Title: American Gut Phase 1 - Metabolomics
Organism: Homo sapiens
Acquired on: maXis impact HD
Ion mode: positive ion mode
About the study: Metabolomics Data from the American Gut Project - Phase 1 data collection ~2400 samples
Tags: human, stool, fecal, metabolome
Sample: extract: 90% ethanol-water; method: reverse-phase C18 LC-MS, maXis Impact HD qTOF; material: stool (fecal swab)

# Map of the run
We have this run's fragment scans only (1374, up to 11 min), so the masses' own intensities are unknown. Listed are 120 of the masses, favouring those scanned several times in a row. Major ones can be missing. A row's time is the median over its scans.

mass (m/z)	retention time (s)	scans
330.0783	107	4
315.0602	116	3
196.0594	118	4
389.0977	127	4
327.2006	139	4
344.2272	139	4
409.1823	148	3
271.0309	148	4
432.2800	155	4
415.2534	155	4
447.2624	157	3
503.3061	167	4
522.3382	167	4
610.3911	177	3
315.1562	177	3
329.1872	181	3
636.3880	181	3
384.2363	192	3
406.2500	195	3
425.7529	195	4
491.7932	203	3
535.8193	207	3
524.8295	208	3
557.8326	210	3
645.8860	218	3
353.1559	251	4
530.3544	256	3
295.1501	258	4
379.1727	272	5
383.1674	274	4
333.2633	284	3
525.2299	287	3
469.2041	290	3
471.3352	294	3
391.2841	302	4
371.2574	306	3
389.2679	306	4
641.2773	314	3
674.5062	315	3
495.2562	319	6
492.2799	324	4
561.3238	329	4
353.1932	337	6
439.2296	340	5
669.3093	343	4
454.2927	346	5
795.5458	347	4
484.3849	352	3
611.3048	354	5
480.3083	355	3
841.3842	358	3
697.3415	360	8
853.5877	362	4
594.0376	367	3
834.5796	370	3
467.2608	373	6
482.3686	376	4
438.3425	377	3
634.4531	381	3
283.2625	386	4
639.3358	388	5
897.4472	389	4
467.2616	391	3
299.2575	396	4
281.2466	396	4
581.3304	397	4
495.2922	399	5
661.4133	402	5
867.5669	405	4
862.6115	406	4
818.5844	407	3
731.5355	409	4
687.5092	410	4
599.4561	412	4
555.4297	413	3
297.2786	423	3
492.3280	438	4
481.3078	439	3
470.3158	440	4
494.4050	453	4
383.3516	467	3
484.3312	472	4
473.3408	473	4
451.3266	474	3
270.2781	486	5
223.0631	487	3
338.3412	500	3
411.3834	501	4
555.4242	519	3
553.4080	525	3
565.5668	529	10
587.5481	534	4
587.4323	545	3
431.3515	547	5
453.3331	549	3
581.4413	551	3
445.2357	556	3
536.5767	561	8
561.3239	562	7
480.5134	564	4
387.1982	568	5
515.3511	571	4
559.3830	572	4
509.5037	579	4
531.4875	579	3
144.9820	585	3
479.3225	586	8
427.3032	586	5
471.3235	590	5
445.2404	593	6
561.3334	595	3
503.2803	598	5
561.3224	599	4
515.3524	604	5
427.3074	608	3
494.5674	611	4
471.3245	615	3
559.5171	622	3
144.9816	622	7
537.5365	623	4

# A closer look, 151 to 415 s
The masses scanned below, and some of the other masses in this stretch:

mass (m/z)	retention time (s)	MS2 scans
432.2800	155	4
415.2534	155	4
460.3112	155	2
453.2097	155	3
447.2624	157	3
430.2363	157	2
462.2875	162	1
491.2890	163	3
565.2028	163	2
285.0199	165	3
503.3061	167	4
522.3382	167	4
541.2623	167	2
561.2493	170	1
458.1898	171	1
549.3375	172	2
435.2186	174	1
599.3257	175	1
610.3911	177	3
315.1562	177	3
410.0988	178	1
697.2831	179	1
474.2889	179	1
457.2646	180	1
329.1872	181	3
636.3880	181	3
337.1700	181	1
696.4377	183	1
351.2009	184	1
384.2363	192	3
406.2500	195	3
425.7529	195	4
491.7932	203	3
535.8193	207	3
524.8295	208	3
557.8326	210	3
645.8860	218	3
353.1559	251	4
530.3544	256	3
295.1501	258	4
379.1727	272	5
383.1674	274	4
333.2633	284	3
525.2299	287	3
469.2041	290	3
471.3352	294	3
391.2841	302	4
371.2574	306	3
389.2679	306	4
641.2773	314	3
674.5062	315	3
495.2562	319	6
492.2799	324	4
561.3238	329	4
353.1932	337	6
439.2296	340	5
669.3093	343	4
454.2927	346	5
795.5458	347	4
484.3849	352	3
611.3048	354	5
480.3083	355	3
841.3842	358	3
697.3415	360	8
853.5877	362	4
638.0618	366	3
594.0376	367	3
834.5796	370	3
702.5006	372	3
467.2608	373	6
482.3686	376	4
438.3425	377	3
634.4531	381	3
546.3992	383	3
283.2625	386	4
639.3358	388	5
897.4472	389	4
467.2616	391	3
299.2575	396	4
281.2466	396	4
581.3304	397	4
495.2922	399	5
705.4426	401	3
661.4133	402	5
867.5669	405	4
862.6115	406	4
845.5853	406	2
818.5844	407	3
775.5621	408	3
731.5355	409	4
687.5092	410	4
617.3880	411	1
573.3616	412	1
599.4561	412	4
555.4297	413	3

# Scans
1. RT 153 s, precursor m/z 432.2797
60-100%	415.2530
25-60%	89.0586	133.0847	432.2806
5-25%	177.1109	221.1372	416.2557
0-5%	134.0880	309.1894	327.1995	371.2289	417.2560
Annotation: [M+NH4]+ of C18H38O10, probably Nonaethylene glycol, OCCOCCOCCOCCOCCOCCOCCOCCOCCO. Class: Organooxygen compounds.
Annotated peaks: 432.2806: C18H42NO10+ precursor | 415.2530: C18H39O10+ (NH3 lost) | 327.1995: C14H31O8+ (*OCCOCCOCCOCCOCCOCCOCCO) | 221.1372: C10H21O5+ (*CCOCCOCCOCCOCCO) | 177.1109: C8H17O4+ (*CCOCCOCCOCCO) | 133.0847: C6H13O3+ (*CCOCCOCCO) | 89.0586: C4H9O2+ (*CCOCCO)
Possible structures for C18H38O10 [M+NH4]+ (probability): 0.87 Nonaethylene glycol, OCCOCCOCCOCCOCCOCCOCCOCCOCCO | 0.13 other

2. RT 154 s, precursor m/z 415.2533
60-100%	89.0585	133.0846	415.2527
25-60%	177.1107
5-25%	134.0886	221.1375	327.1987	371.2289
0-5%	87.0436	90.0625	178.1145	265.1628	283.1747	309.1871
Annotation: Elutes with scan 1, and together they fit one molecule, C18H38O10, as [M+NH4]+ there and [M+H]+ here. That would make the ion C18H39O10+.

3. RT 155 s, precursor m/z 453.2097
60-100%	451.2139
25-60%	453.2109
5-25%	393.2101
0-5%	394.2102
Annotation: Comes out with scan 1, and the two masses fit one molecule, C18H38O10, as [M+NH4]+ there and [M+K]+ here. That would make the ion C18H38KO10+.

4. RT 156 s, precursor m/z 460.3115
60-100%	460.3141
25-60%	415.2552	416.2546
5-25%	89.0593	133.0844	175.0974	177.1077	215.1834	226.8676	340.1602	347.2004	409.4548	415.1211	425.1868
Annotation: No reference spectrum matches. Formula: undetermined. Fragments with one fitting formula: 89.0593 C4H9O2+.

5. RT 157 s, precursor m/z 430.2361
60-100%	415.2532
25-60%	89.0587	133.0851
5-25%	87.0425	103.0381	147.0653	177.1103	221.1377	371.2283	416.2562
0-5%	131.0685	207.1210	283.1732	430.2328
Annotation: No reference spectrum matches. Formula: undetermined. Fragments with one fitting formula: 103.0381 C4H7O3+, 89.0587 C4H9O2+.

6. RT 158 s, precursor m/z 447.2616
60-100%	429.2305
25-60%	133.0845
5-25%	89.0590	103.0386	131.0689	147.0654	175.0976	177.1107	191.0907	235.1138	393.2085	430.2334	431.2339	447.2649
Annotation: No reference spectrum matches. Formula candidates: C20H39N4O5S+ 0.14. Fragments with one fitting formula: 103.0386 C4H7O3+, 89.0590 C4H9O2+.

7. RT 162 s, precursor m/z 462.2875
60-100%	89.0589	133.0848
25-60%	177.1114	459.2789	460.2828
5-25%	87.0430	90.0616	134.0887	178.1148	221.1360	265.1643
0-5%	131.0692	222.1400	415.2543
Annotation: C19H44NO11+; most likely C19H40O11 as [M+NH4]+. No structure assigned. A better scan would help confirm this.
Annotated peaks: 177.1114: C8H17O4+ | 133.0848: C6H13O3+ | 131.0692: C6H11O3+ | 89.0589: C4H9O2+ | 87.0430: C4H7O2+
Possible structures for C19H40O11 [M+NH4]+ (probability): 0.18 OCCOCCOCCOCCOCCOCCOCCOCCOCCOCO | 0.82 other

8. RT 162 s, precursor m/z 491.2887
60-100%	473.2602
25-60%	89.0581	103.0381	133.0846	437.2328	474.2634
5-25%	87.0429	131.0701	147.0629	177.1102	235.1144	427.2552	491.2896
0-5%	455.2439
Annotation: Best ion formula, uncertain: C28H44O5P+. This spectrum alone may not be enough to confirm it.

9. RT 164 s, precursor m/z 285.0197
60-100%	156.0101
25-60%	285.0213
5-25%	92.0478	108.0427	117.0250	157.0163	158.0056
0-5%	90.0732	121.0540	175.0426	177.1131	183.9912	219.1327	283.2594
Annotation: [M+H]+ of C10H9ClN4O2S, probably Sulfachloropyridazine, Nc1ccc(S(=O)(=O)Nc2ccc(Cl)nn2)cc1. Class: Benzene and substituted derivatives.
Annotated peaks: 285.0213: C10H10ClN4O2S+ precursor | 108.0427: C4H4N4+•
Possible structures for C10H9ClN4O2S [M+H]+ (probability): 0.74 Sulfachloropyridazine, Nc1ccc(S(=O)(=O)Nc2ccc(Cl)nn2)cc1 | 0.09 Sulfaclozine, Nc1ccc(S(=O)(=O)Nc2cncc(Cl)n2)cc1 | 0.17 other

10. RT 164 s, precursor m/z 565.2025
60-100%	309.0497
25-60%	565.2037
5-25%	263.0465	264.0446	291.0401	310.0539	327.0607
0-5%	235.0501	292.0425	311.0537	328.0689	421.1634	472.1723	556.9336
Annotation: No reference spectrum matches. Formula candidates: C26H33N2O12+ 0.09.

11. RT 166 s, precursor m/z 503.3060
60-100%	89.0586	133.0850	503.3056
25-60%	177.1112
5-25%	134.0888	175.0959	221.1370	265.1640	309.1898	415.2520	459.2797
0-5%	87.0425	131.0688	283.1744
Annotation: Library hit: undecaethylene glycol; C22H46O12; [M+H]+; C(COCCO)OCCOCCOCCOCCOCCOCCOCCOCCOCCO. Compound class: Organooxygen compounds.
Annotated peaks: 503.3056: C22H47O12+ precursor | 283.1744: C12H27O7+ (*OCCOCCOCCOCCOCCOCCO) | 265.1640: C12H25O6+ (*CCOCCOCCOCCOCCOCCO) | 221.1370: C10H21O5+ (*CCOCCOCCOCCOCCO) | 177.1112: C8H17O4+ (*CCOCCOCCOCCO) | 175.0959: C8H15O4+ | 133.0850: C6H13O3+ (*CCOCCOCCO) | 89.0586: C4H9O2+ (*CCOCCO)

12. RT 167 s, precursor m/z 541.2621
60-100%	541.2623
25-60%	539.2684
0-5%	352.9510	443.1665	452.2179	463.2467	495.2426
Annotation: Appears at about the same time as scan 11, and the two masses fit one molecule, C22H46O12, as [M+H]+ there and [M+K]+ here. So this ion is probably C22H46KO12+.

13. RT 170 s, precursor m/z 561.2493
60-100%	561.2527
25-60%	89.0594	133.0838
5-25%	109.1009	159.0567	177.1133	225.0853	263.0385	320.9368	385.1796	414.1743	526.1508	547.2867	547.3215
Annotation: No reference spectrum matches. Formula: undetermined. Fragments with one fitting formula: 109.1009 C8H13+, 89.0594 C4H9O2+.

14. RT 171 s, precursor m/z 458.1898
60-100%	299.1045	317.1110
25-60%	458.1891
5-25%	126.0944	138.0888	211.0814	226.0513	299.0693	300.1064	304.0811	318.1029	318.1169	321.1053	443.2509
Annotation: Best ion formula, uncertain: C23H28N3O7+. A better scan would help confirm this.
Annotated peaks: 458.1891: C23H28N3O7+ precursor | 317.1110: C16H17N2O5+ | 304.0811: C15H14NO6+ | 299.1045: C21H15O2+ | 299.0693: C20H11O3+ | 211.0814: C7H15O7+

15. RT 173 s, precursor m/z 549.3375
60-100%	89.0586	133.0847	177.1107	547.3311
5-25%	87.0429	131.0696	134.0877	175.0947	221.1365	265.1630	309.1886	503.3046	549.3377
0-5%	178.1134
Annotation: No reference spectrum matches. Formula: undetermined. Fragments with one fitting formula: 89.0586 C4H9O2+, 87.0429 C4H7O2+.

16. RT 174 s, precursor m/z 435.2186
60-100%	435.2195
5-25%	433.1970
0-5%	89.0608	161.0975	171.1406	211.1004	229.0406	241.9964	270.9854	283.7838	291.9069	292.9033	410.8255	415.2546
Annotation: Best ion formula, uncertain: C18H36NaO10+. Another ion of the same compound would help confirm this.

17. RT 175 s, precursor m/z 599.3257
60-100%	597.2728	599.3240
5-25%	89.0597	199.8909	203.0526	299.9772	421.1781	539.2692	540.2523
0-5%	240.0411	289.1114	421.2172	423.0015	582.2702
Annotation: Ion formula C25H52NaO14+; adduct and structure open. Another ion of the same compound would help confirm this.

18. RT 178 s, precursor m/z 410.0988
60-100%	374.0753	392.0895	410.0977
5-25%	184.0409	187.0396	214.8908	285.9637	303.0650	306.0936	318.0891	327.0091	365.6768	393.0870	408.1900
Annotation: Ion formula C20H16N3O7+; adduct and structure open. A better scan would help confirm this.

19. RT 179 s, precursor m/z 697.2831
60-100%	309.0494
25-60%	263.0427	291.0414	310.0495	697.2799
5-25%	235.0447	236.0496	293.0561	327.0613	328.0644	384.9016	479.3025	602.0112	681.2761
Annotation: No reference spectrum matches. Formula candidates: C33H49N2O10S2+ 0.09.

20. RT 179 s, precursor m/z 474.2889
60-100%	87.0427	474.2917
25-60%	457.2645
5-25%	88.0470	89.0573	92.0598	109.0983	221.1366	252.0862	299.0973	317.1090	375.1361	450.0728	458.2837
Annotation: Best ion formula, uncertain: C20H44NO11+. A better scan would help confirm this.

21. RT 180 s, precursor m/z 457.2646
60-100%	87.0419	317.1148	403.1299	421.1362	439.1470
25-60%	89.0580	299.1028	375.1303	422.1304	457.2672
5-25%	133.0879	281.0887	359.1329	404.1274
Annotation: Best ion formula, uncertain: C20H41O11+. A better scan would help confirm this. Much of the strong signal is not assigned to this ion.

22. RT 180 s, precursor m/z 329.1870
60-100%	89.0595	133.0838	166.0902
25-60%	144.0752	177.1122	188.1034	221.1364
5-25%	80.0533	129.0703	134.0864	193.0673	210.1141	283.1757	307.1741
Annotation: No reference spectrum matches. Formula: undetermined. Fragments with one fitting formula: 129.0703 C10H9+, 89.0595 C4H9O2+.

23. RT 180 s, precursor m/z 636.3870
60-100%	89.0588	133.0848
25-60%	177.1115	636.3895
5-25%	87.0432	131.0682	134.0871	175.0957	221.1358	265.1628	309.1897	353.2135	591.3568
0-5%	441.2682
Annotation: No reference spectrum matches. Formula: undetermined. Fragments with one fitting formula: 89.0588 C4H9O2+, 87.0432 C4H7O2+.

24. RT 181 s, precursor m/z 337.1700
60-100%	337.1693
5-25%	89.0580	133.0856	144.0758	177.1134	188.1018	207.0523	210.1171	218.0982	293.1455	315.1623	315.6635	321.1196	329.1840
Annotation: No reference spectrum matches. Formula: undetermined. Fragments with one fitting formula: 144.0758 C5H10N3O2+.

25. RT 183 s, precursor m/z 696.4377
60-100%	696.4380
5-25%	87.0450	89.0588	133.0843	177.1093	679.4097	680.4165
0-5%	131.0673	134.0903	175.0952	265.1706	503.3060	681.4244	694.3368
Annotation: Best ion formula, uncertain: C30H66NO16+. A better scan would help confirm this.

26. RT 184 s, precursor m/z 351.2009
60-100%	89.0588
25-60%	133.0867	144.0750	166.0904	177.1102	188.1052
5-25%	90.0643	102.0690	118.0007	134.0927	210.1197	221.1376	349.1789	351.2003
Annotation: Best ion formula, uncertain: C16H31O8+. Another ion of the same compound would help confirm this.

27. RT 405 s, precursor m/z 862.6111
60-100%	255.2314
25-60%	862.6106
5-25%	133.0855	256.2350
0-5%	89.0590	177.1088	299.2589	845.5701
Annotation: Likely CCCCCCCCCCCCCC(=O)OCCOCCOCCOCCOCCOCCOCCOCCOCCOCCOCCOCCOCCOCCO or a close isomer (C42H84O16, [M+NH4]+).
Annotated peaks: 862.6106: C42H88NO16+ precursor | 255.2314: C16H31O2+ | 133.0855: C6H13O3+ | 89.0590: C4H9O2+

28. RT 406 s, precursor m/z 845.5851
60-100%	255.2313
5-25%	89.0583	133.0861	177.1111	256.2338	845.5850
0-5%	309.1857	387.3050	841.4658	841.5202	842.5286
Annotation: Comes out with scan 27, and together they fit one molecule, C42H84O16, as [M+NH4]+ there and [M+H]+ here. Tentatively CCCCCCCCCCCCCC(=O)OCCOCCOCCOCCOCCOCCOCCOCCOCCOCCOCCOCCOCCOCCO or a related isomer (C42H84O16, [M+H]+).
Annotated peaks: 845.5850: C42H85O16+ precursor | 255.2313: C16H31O2+ | 177.1111: C8H17O4+ | 133.0861: C6H13O3+

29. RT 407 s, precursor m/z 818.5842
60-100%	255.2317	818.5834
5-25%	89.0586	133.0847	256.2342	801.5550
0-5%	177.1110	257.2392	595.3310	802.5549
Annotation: Likely CCCCCCCCCCCCCC(=O)OCCOCCOCCOCCOCCOCCOCCOCCOCCOCCOCCOCCOCCO or a close isomer (C40H80O15, [M+NH4]+).
Annotated peaks: 818.5834: C40H84NO15+ precursor | 801.5550: C40H81O15+ (NH3 lost) | 255.2317: C16H31O2+ | 133.0847: C6H13O3+ | 89.0586: C4H9O2+

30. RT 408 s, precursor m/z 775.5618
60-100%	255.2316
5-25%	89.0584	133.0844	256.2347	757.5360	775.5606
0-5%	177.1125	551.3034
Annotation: Best ion formula, uncertain: C39H81O14+. The selected precursor is its M+2 isotope peak.

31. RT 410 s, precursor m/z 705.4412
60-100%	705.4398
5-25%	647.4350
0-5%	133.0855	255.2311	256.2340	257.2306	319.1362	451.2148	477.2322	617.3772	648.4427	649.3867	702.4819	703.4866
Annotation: C34H66NaO13+; most likely C34H66O13 as [M+Na]+. No structure assigned. A better scan would help confirm this.
Annotated peaks: 705.4398: C34H66NaO13+ precursor | 477.2322: C20H38NaO11+ | 255.2311: C16H31O2+ | 133.0855: C6H13O3+
Possible structures for C34H66O13 [M+Na]+ (probability): 0.17 CCCCCCCCCCCCCC(=O)OCCOCCOCCOCCOCCOCCOCCOCCOCCOCC(=O)O (in silico) | 0.83 other

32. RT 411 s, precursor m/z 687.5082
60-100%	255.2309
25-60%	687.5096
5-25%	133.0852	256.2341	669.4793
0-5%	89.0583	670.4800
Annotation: Best ion formula, uncertain: C35H73O12+. The selected precursor is its M+2 isotope peak.

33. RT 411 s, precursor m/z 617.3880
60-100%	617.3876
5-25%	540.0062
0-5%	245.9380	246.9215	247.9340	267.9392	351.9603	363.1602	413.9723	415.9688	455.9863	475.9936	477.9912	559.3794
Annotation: Best ion formula, uncertain: C30H58NaO11+. A better scan would help confirm this.

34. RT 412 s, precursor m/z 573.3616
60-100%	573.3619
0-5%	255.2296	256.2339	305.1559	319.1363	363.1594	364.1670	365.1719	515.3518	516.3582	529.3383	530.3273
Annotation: C28H54NaO10+; most likely C28H54O10 as [M+Na]+. No structure assigned.

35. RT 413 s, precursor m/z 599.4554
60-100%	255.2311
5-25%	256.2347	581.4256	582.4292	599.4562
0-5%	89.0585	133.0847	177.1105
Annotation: Best ion formula, uncertain: C31H65O10+. The selected precursor is its M+2 isotope peak.

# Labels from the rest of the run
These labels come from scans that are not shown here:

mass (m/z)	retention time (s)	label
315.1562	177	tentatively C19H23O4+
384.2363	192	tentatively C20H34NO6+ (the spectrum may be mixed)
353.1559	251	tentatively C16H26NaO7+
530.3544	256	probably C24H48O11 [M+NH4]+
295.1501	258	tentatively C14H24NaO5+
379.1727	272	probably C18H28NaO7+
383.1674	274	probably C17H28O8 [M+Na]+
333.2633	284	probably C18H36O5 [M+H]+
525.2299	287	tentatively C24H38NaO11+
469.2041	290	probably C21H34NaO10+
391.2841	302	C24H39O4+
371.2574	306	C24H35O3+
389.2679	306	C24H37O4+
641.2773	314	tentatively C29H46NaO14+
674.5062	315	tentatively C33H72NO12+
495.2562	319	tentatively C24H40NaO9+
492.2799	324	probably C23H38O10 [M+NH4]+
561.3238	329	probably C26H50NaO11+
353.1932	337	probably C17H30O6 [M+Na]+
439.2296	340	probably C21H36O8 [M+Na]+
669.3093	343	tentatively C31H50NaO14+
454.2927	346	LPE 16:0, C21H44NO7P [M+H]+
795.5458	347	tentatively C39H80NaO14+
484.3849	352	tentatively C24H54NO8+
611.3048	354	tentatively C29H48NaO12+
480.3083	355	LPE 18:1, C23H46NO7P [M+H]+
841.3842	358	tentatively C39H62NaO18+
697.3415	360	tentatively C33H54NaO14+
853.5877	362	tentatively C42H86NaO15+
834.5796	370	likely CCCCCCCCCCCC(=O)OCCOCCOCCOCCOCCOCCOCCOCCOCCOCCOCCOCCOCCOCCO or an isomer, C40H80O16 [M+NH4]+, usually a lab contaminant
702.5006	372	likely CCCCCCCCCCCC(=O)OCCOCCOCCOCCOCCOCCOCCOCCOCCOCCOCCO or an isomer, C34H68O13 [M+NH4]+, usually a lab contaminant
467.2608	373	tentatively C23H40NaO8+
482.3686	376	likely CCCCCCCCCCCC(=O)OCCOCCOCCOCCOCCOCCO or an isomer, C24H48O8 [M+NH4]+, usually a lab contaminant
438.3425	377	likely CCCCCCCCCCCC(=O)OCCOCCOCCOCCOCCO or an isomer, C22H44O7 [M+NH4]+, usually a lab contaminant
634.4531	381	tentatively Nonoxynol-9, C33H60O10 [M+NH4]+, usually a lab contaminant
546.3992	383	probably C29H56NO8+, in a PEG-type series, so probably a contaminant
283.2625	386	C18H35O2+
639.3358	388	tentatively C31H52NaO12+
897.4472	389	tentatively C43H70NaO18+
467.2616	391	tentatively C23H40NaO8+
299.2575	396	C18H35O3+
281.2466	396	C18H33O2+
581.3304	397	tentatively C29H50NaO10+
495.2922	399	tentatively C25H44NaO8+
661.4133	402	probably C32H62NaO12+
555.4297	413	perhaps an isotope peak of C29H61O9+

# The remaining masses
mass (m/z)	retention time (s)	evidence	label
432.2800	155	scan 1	likely Nonaethylene glycol, C18H38O10 [M+NH4]+, usually a lab contaminant
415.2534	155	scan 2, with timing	probably [M+H]+ of the molecule that gives 432.2800 (likely Nonaethylene glycol), usually a lab contaminant
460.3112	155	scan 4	unlabelled
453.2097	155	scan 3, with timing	probably [M+K]+ of the molecule that gives 432.2800 (likely Nonaethylene glycol), usually a lab contaminant
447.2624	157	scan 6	unlabelled
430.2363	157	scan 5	unlabelled
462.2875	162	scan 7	probably C19H40O11 [M+NH4]+
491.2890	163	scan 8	tentatively C28H44O5P+
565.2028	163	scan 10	unlabelled
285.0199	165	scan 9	likely Sulfachloropyridazine, C10H9ClN4O2S [M+H]+, often an added standard
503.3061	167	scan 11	putatively undecaethylene glycol, C22H46O12 [M+H]+, usually a lab contaminant
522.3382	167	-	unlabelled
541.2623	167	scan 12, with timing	probably [M+K]+ of the molecule that gives 503.3061 (putatively undecaethylene glycol), usually a lab contaminant
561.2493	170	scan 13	unlabelled
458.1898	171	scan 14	tentatively C23H28N3O7+
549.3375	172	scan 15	unlabelled
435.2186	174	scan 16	tentatively C18H36NaO10+
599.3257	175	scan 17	probably C25H52NaO14+
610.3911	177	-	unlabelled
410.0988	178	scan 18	probably C20H16N3O7+
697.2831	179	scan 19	unlabelled
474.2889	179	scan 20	tentatively C20H44NO11+
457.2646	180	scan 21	tentatively C20H41O11+ (the spectrum may be mixed)
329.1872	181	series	probably a PEG-type polymer or detergent, one of a series with steps of C2H4O
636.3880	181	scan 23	unlabelled
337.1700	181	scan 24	unlabelled
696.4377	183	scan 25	tentatively C30H66NO16+
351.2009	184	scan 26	tentatively C16H31O8+, in a PEG-type series, so probably a contaminant
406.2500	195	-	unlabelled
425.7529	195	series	probably a PEG-type polymer or detergent, one of a series with steps of C2H4O
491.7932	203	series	probably a PEG-type polymer or detergent, one of a series with steps of C2H4O
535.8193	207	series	probably a PEG-type polymer or detergent, one of a series with steps of C2H4O
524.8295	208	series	probably a PEG-type polymer or detergent, one of a series with steps of C2H4O
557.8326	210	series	probably a PEG-type polymer or detergent, one of a series with steps of C2H4O
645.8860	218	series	probably a PEG-type polymer or detergent, one of a series with steps of C2H4O
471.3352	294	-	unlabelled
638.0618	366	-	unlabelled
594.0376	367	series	probably a PEG-type polymer or detergent, one of a series with steps of C2H4O
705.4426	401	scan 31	probably C34H66O13 [M+Na]+
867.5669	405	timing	probably [M+Na]+ of the molecule that gives 862.6115 (C42H84O16), usually a lab contaminant
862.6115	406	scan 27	likely CCCCCCCCCCCCCC(=O)OCCOCCOCCOCCOCCOCCOCCOCCOCCOCCOCCOCCOCCOCCO or an isomer, C42H84O16 [M+NH4]+, usually a lab contaminant
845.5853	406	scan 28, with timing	probably [M+H]+ of the molecule that gives 862.6115 (C42H84O16), usually a lab contaminant
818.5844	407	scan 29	likely CCCCCCCCCCCCCC(=O)OCCOCCOCCOCCOCCOCCOCCOCCOCCOCCOCCOCCOCCO or an isomer, C40H80O15 [M+NH4]+, usually a lab contaminant
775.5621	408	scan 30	perhaps an isotope peak of C39H81O14+
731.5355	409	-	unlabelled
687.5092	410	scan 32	perhaps an isotope peak of C35H73O12+
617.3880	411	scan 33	tentatively C30H58NaO11+
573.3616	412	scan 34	probably C28H54O10 [M+Na]+
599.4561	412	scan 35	perhaps an isotope peak of C31H65O10+

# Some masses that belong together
- At 155 s, 3 masses probably come from one molecule, likely Nonaethylene glycol (C18H38O10), usually a lab contaminant: 432.2800 [M+NH4]+, 415.2534 [M+H]+ and 453.2097 [M+K]+.
- At 167 s, 2 masses probably come from one molecule, putatively undecaethylene glycol (C22H46O12), usually a lab contaminant: 503.3061 [M+H]+ and 541.2623 [M+K]+.
- At 406 s, 3 masses probably come from one molecule, likely CCCCCCCCCCCCCC(=O)OCCOCCOCCOCCOCCOCCOCCOCCOCCOCCOCCOCCOCCOCCO or an isomer (C42H84O16), usually a lab contaminant: 862.6115 [M+NH4]+, 845.5853 [M+H]+ and 867.5669 [M+Na]+.